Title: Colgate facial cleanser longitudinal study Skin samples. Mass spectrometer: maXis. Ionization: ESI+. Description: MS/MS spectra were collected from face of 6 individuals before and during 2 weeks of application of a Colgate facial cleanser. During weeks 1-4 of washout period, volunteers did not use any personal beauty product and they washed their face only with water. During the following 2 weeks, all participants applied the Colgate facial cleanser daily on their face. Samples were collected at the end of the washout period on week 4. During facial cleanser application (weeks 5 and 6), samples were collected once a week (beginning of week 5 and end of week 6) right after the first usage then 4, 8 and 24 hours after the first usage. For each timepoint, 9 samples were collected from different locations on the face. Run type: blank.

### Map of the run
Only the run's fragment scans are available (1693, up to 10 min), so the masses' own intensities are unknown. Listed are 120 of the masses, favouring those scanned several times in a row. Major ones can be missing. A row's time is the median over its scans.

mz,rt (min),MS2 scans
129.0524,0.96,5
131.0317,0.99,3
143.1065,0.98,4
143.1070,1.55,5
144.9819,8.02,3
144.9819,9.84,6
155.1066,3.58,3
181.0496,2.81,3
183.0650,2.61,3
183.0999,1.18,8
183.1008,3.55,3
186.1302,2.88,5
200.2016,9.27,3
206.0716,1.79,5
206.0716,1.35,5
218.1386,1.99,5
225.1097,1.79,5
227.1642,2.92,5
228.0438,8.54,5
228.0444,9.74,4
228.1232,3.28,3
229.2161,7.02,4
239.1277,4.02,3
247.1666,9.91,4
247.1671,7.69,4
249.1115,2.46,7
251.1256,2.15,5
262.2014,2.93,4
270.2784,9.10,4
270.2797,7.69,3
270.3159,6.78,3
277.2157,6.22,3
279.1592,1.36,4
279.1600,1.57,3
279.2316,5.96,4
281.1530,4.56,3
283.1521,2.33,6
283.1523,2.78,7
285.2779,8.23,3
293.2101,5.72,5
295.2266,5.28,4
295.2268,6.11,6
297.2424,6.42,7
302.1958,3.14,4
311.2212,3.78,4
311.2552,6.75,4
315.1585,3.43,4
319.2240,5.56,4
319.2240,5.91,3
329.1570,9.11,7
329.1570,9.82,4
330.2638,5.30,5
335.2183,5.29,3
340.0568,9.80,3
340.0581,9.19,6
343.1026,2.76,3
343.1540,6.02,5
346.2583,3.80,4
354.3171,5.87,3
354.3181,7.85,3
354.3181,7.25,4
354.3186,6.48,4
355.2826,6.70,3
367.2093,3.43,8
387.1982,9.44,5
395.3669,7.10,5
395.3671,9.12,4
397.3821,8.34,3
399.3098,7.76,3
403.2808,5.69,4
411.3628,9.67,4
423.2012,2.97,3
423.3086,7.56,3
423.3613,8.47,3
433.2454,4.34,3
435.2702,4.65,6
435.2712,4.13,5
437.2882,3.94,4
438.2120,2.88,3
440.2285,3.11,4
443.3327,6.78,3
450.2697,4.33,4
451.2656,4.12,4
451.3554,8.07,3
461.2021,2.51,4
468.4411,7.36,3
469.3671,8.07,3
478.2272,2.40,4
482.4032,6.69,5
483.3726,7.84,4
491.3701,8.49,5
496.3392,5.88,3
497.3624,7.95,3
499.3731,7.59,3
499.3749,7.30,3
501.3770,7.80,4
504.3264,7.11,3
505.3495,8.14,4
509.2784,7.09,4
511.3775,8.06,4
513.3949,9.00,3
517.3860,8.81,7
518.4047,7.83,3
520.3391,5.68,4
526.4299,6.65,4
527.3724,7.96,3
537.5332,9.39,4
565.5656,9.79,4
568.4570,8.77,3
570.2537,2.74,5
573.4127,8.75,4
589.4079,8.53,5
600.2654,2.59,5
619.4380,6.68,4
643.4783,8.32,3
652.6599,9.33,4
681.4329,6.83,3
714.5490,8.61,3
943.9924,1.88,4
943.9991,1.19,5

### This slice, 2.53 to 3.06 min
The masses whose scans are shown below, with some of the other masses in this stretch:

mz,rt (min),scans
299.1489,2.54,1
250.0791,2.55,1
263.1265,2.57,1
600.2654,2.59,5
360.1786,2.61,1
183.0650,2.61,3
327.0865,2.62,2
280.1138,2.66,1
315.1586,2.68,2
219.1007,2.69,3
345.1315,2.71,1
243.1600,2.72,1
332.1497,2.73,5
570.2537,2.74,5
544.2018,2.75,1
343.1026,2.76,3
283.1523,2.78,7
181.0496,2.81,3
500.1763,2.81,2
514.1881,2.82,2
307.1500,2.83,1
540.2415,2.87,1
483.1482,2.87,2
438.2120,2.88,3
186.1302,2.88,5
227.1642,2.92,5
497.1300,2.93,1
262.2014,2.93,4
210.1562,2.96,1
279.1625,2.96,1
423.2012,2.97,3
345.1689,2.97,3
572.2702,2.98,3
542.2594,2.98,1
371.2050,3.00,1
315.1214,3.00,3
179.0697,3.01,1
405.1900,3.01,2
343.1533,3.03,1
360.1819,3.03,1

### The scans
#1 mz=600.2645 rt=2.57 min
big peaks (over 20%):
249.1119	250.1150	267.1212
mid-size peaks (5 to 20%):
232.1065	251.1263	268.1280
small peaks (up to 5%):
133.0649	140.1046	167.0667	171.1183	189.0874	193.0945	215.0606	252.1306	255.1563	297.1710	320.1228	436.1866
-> [M+NH4]+ of C28H38O13; a weak lead is Lyoniresinol 9'-glucoside, COc1cc(C2c3c(cc(OC)c(O)c3OC)CC(CO)C2COC2OC(CO)C(O)C(O)C2O)cc(OC)c1O or something close to it. Estimated probability 0.55. Class: Lignan glycosides.
Peaks:
  267.1212 C14H19O5+
  251.1263 C14H19O4+
  249.1119 C14H17O4+

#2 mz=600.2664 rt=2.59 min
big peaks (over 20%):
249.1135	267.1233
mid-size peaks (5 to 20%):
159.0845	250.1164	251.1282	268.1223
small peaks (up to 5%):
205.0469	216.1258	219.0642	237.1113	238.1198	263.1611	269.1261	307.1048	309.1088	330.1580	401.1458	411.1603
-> [M+NH4]+ of C28H38O13; a weak lead is Lyoniresinol 9'-glucoside, COc1cc(C2c3c(cc(OC)c(O)c3OC)CC(CO)C2COC2OC(CO)C(O)C(O)C2O)cc(OC)c1O or something close to it. Estimated probability 0.55. Class: Lignan glycosides.
Peaks:
  267.1233 C14H19O5+
  251.1282 C14H19O4+
  249.1135 C14H17O4+
  237.1113 C13H17O4+

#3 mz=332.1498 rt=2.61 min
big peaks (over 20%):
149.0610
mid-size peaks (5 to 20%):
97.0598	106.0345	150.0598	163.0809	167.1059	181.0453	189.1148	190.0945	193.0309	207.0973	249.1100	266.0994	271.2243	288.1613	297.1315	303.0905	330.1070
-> Ion formula probably C18H22NO5+.

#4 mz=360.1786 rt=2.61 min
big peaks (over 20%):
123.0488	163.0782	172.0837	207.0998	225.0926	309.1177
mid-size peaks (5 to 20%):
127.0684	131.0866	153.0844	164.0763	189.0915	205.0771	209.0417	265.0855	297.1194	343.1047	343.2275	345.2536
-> Ion formula probably C20H26NO5+. A better scan would help confirm this. Much of the strong signal is not assigned to this ion.

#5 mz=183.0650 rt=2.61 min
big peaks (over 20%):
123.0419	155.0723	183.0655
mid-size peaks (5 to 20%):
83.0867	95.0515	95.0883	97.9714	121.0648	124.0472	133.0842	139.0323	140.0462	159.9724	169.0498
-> Ion formula C9H11O4+; adduct and structure open. A better scan would help confirm this.

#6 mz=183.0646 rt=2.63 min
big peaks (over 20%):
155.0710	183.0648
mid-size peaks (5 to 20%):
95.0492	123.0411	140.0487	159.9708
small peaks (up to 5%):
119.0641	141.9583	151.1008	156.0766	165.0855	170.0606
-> Ion formula C9H11O4+; adduct and structure open. A better scan would help confirm this.

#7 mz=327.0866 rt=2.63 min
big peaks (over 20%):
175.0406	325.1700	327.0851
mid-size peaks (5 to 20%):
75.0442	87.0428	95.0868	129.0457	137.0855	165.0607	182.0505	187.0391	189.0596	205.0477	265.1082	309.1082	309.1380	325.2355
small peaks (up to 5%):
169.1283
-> Ion formula probably C18H15O6+.

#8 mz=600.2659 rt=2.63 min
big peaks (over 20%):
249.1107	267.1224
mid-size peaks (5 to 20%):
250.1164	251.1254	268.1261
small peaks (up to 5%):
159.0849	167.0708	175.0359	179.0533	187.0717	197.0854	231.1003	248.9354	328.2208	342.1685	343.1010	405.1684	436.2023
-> [M+NH4]+ of C28H38O13; a weak lead is Lyoniresinol 9'-glucoside, COc1cc(C2c3c(cc(OC)c(O)c3OC)CC(CO)C2COC2OC(CO)C(O)C(O)C2O)cc(OC)c1O or something close to it. Estimated probability 0.56. Class: Lignan glycosides.
Peaks:
  267.1224 C14H19O5+
  251.1254 C14H19O4+
  249.1107 C14H17O4+

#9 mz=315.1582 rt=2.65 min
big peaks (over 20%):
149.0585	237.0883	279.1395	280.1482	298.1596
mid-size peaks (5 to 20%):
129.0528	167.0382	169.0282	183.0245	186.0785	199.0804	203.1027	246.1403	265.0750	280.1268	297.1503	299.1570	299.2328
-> C19H23O4+; most likely C19H22O4 as [M+H]+. No structure assigned.

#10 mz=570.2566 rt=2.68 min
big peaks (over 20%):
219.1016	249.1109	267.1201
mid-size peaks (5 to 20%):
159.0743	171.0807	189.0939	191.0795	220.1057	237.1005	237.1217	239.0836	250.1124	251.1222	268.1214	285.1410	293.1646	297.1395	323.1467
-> C27H40NO12+; most likely C27H36O12 as [M+NH4]+. No structure assigned. Estimated probability 0.73.
Peaks:
  323.1467 C17H23O6+
  267.1201 C14H19O5+
  249.1109 C14H17O4+
  239.0836 C19H11+
  219.1016 C13H15O3+
  171.0807 C12H11O+
Chance of each structure for C27H36O12 [M+NH4]+:
  Lyoniside, COc1cc(C2c3c(cc(OC)c(O)c3OC)CC(CO)C2COC2OCC(O)C(O)C2O)cc(OC)c1O 13%
  COc1cc(C2c3c(cc(OC)c(OC4OCC(O)C(O)C4O)c3OC)CC(CO)C2CO)cc(OC)c1O 3%
  none of these 84%

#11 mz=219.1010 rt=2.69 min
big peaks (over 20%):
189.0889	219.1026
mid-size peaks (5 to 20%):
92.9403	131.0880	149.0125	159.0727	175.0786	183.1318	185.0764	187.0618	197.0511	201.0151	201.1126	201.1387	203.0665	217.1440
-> Ion formula C13H15O3+; adduct and structure open. A better scan would help confirm this.

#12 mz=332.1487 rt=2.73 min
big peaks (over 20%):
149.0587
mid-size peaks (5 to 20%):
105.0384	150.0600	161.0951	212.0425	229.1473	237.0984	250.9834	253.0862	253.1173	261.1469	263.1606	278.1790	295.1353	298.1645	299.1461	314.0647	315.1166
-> C18H22NO5+; most likely C18H21NO5 as [M+H]+. No structure assigned. Estimated probability 0.78.
Peaks:
  261.1469 C16H21O3+
  253.0862 C16H13O3+
  161.0951 C11H13O+
  149.0587 C9H9O2+

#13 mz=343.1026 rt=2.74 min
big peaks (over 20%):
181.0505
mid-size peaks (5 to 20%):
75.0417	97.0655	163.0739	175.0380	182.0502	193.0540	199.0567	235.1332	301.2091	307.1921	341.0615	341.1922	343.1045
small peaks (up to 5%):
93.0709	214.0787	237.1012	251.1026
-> C15H19O9+; most likely C15H18O9 as [M+H]+. No structure assigned. A better scan would help confirm this. Estimated probability 0.74.
Peaks:
  343.1045 C15H19O9+ (precursor)
  181.0505 C9H9O4+
  175.0380 C10H7O3+
  163.0739 C10H11O2+
  97.0655 C6H9O+
  93.0709 C7H9+

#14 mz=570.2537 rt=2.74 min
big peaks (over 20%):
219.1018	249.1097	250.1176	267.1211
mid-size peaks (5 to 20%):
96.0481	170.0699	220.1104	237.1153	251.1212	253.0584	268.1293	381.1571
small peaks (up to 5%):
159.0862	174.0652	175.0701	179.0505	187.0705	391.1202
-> C27H40NO12+; most likely C27H36O12 as [M+NH4]+. No structure assigned. Estimated probability 0.99.
Peaks:
  391.1202 C16H23O11+
  267.1211 C14H19O5+
  249.1097 C14H17O4+
  220.1104 C16H14N+
  219.1018 C13H15O3+
Chance of each structure for C27H36O12 [M+NH4]+:
  Lyoniside, COc1cc(C2c3c(cc(OC)c(O)c3OC)CC(CO)C2COC2OCC(O)C(O)C2O)cc(OC)c1O 16%
  none of these 84%

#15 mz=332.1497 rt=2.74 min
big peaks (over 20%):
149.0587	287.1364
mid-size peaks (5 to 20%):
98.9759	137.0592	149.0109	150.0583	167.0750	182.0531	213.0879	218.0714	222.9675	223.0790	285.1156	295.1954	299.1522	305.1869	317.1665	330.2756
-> Ion formula probably C18H22NO5+. Estimated probability 0.51.
Peaks:
  149.0587 C9H9O2+
  137.0592 C8H9O2+

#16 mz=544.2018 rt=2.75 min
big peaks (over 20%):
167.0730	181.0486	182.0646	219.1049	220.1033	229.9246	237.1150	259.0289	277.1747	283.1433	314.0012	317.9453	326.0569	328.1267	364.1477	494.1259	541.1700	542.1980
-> Ion formula probably C24H34NO13+.

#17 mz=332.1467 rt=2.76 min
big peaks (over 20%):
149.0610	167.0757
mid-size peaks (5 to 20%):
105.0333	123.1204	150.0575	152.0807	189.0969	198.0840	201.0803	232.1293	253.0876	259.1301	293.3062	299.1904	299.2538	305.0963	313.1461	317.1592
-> Ion formula probably C18H22NO5+. A better scan would help confirm this.

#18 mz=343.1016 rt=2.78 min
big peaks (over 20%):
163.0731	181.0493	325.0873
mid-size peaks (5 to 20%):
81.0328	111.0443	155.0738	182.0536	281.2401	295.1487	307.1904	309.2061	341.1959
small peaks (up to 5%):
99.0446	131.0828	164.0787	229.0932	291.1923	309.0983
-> C15H19O9+; most likely C15H18O9 as [M+H]+. No structure assigned. A better scan would help confirm this. Estimated probability 0.76.
Peaks:
  181.0493 C9H9O4+
  111.0443 C6H7O2+
  99.0446 C5H7O2+
  81.0328 C5H5O+

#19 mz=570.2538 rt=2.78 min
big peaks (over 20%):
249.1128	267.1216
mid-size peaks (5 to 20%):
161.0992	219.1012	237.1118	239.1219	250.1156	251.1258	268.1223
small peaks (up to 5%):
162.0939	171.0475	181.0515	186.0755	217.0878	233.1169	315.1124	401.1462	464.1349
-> [M+NH4]+ of C27H36O12; probably Lyoniside, COc1cc(C2c3c(cc(OC)c(O)c3OC)CC(CO)C2COC2OCC(O)C(O)C2O)cc(OC)c1O or a near isomer. Estimated probability 0.81.
Peaks:
  401.1462 C18H25O10+
  267.1216 C14H19O5+
  251.1258 C14H19O4+
  249.1128 C14H17O4+
  237.1118 C13H17O4+
  233.1169 C14H17O3+
  219.1012 C13H15O3+
  186.0755 C8H12NO4+
Chance of each structure for C27H36O12 [M+NH4]+:
  Lyoniside, COc1cc(C2c3c(cc(OC)c(O)c3OC)CC(CO)C2COC2OCC(O)C(O)C2O)cc(OC)c1O 50%
  COc1cc(C2c3c(cc(OC)c(O)c3OC)CC(CO)C2COC2OC(C)C(O)C(O)C2O)cc(O)c1O (in silico) 3%
  none of these 47%

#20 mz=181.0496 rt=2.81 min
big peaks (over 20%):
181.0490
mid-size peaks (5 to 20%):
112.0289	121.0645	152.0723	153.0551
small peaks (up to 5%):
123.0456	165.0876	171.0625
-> [M+H-H2O]+ of C9H10O5; a weak lead is Syringic acid, COc1cc(C(=O)O)cc(OC)c1O or something close to it. A better scan would help confirm this. Estimated probability 0.58.
Peaks:
  181.0490 C9H9O4+ (precursor)
  153.0551 C8H9O3+
Chance of each structure for C9H10O5 [M+H-H2O]+:
  Syringic acid, COc1cc(C(=O)O)cc(OC)c1O 41%
  3-Hydroxy-4,5-dimethoxybenzoic acid, COc1cc(C(=O)O)cc(O)c1OC 3%
  none of these 56%

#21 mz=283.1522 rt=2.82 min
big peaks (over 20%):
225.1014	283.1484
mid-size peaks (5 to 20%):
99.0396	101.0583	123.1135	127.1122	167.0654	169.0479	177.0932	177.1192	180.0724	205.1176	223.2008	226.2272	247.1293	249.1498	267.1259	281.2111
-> Low-mass fragments fit 127.1122 C8H15O+.

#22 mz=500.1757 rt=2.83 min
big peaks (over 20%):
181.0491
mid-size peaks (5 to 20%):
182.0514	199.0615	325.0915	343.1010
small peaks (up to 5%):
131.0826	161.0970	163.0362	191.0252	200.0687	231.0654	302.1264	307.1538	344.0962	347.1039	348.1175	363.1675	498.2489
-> C22H30NO12+; most likely C22H26O12 as [M+NH4]+. No structure assigned. Estimated probability 0.93.
Peaks:
  343.1010 C15H19O9+
  325.0915 C15H17O8+
  231.0654 C13H11O4+
  181.0491 C9H9O4+
  161.0970 C11H13O+
Chance of each structure for C22H26O12 [M+NH4]+:
  4-Hydroxy-2-methoxyphenol 1-O-(6-O-syringoyl)glucoside, COc1cc(O)ccc1OC1OC(COC(=O)c2cc(OC)c(O)c(OC)c2)C(O)C(O)C1O 23%
  COc1cc(OC2OC(COC(=O)c3cc(OC)c(O)c(OC)c3)C(O)C(O)C2O)ccc1O 12%
  none of these 65%

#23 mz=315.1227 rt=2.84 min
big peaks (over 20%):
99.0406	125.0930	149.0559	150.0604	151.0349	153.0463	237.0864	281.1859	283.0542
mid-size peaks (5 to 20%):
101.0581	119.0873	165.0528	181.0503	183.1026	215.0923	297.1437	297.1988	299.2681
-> Ion formula probably C18H19O5+. A better scan would help confirm this. Much of the strong signal is not assigned to this ion.

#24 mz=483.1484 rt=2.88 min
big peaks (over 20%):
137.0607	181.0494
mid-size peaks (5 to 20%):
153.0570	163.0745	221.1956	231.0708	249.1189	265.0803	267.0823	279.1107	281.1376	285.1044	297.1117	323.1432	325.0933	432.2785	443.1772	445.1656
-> Comes out with scan 22, and together they fit one molecule, C22H26O12, as [M+NH4]+ there and [M+H]+ here. [M+H]+ of C22H26O12; a weak lead is 4-Hydroxy-2-methoxyphenol 1-O-(6-O-syringoyl)glucoside, COc1cc(O)ccc1OC1OC(COC(=O)c2cc(OC)c(O)c(OC)c2)C(O)C(O)C1O or something close to it. Estimated probability 0.51. Class: Tannins. A better scan would help confirm this.
Peaks:
  325.0933 C15H17O8+
  297.1117 C18H17O4+
  281.1376 C15H21O5+
  231.0708 C6H15O9+
  181.0494 C9H9O4+
  163.0745 C10H11O2+
  137.0607 C8H9O2+
Chance of each structure for C22H26O12 [M+H]+:
  4-Hydroxy-2-methoxyphenol 1-O-(6-O-syringoyl)glucoside, COc1cc(O)ccc1OC1OC(COC(=O)c2cc(OC)c(O)c(OC)c2)C(O)C(O)C1O 19%
  COc1cc(OC2OC(COC(=O)c3cc(OC)c(O)c(OC)c3)C(O)C(O)C2O)ccc1O 16%
  none of these 65%

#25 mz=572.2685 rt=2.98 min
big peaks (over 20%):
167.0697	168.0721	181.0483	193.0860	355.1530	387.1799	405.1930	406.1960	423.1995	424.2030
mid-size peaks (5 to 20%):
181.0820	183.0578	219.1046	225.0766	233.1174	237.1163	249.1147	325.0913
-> Ion formula C27H42NO12+; adduct and structure open. Estimated probability 1.00. Class: Lignan glycosides.
Peaks:
  423.1995 C22H31O8+
  325.0913 C15H17O8+
  233.1174 C14H17O3+
  225.0766 C11H13O5+
  193.0860 C11H13O3+
  181.0483 C9H9O4+
  167.0697 C9H11O3+

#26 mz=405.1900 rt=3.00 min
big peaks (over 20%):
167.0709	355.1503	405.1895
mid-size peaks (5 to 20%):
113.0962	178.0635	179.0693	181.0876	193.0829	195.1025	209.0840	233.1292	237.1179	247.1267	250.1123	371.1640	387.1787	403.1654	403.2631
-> Ion formula C22H29O7+; adduct and structure open. Estimated probability 0.93.
Peaks:
  405.1895 C22H29O7+ (precursor)
  387.1787 C22H27O6+
  195.1025 C11H15O3+
  179.0693 C10H11O3+
  167.0709 C9H11O3+
  113.0962 C7H13O+

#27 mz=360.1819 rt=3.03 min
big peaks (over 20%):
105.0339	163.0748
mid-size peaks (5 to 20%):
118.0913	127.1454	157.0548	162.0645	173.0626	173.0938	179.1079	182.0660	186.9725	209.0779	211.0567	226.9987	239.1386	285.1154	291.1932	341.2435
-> Ion formula probably C20H26NO5+. Another ion of the same compound would help confirm this. Estimated probability 0.56.
Peaks:
  163.0748 C10H11O2+
  105.0339 C7H5O+

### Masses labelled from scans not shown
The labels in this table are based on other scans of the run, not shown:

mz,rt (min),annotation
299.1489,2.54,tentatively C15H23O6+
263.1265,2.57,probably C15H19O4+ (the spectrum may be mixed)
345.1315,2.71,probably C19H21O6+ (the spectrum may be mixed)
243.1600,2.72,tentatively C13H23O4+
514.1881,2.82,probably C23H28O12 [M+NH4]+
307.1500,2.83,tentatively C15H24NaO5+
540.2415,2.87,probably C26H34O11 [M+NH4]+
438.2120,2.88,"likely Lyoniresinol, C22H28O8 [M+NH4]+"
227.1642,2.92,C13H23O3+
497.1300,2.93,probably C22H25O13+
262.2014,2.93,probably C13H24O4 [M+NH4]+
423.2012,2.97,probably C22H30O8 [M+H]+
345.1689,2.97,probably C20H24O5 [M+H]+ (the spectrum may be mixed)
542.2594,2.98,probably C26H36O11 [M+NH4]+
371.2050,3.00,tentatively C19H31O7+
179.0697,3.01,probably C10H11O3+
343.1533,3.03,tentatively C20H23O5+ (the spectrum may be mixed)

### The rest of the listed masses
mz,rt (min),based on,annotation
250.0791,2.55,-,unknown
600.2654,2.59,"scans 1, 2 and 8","tentatively Lyoniresinol 9'-glucoside or an isomer, C28H38O13 [M+NH4]+"
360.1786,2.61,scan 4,tentatively C20H26NO5+ (the spectrum may be mixed)
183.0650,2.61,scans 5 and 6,probably C9H11O4+
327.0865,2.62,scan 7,tentatively C18H15O6+
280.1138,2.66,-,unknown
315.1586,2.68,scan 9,probably C19H22O4 [M+H]+
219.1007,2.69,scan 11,probably C13H15O3+
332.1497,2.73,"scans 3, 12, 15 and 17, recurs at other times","probably C18H21NO5 [M+H]+ (perhaps background, or a peak's tail)"
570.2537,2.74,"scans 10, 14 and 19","likely Lyoniside or an isomer, C27H36O12 [M+NH4]+"
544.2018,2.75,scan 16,tentatively C24H34NO13+
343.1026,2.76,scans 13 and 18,probably C15H18O9 [M+H]+
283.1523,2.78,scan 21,unknown
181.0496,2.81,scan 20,"tentatively Syringic acid or an isomer, C9H10O5 [M+H-H2O]+"
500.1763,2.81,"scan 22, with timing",probably [M+NH4]+ of the molecule that gives 483.1482 (C22H26O12)
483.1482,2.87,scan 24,"tentatively 4-Hydroxy-2-methoxyphenol 1-O-(6-O-syringoyl)glucoside or an isomer, C22H26O12 [M+H]+"
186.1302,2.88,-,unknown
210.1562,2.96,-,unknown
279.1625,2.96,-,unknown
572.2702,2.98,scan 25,C27H42NO12+
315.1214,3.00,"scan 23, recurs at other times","tentatively C18H19O5+ (the spectrum may be mixed) (perhaps background, or a peak's tail)"
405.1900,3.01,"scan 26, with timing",probably [M+H-H2O]+ of the molecule that gives 423.2012 (C22H30O8)
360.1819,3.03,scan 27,tentatively C20H26NO5+

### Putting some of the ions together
- At 2.87 min, 2 masses probably come from one molecule, tentatively 4-Hydroxy-2-methoxyphenol 1-O-(6-O-syringoyl)glucoside or an isomer (C22H26O12): 483.1482 [M+H]+ and 500.1763 [M+NH4]+.
- At 2.97 min, 2 masses probably come from one molecule, C22H30O8: 423.2012 [M+H]+ and 405.1900 [M+H-H2O]+.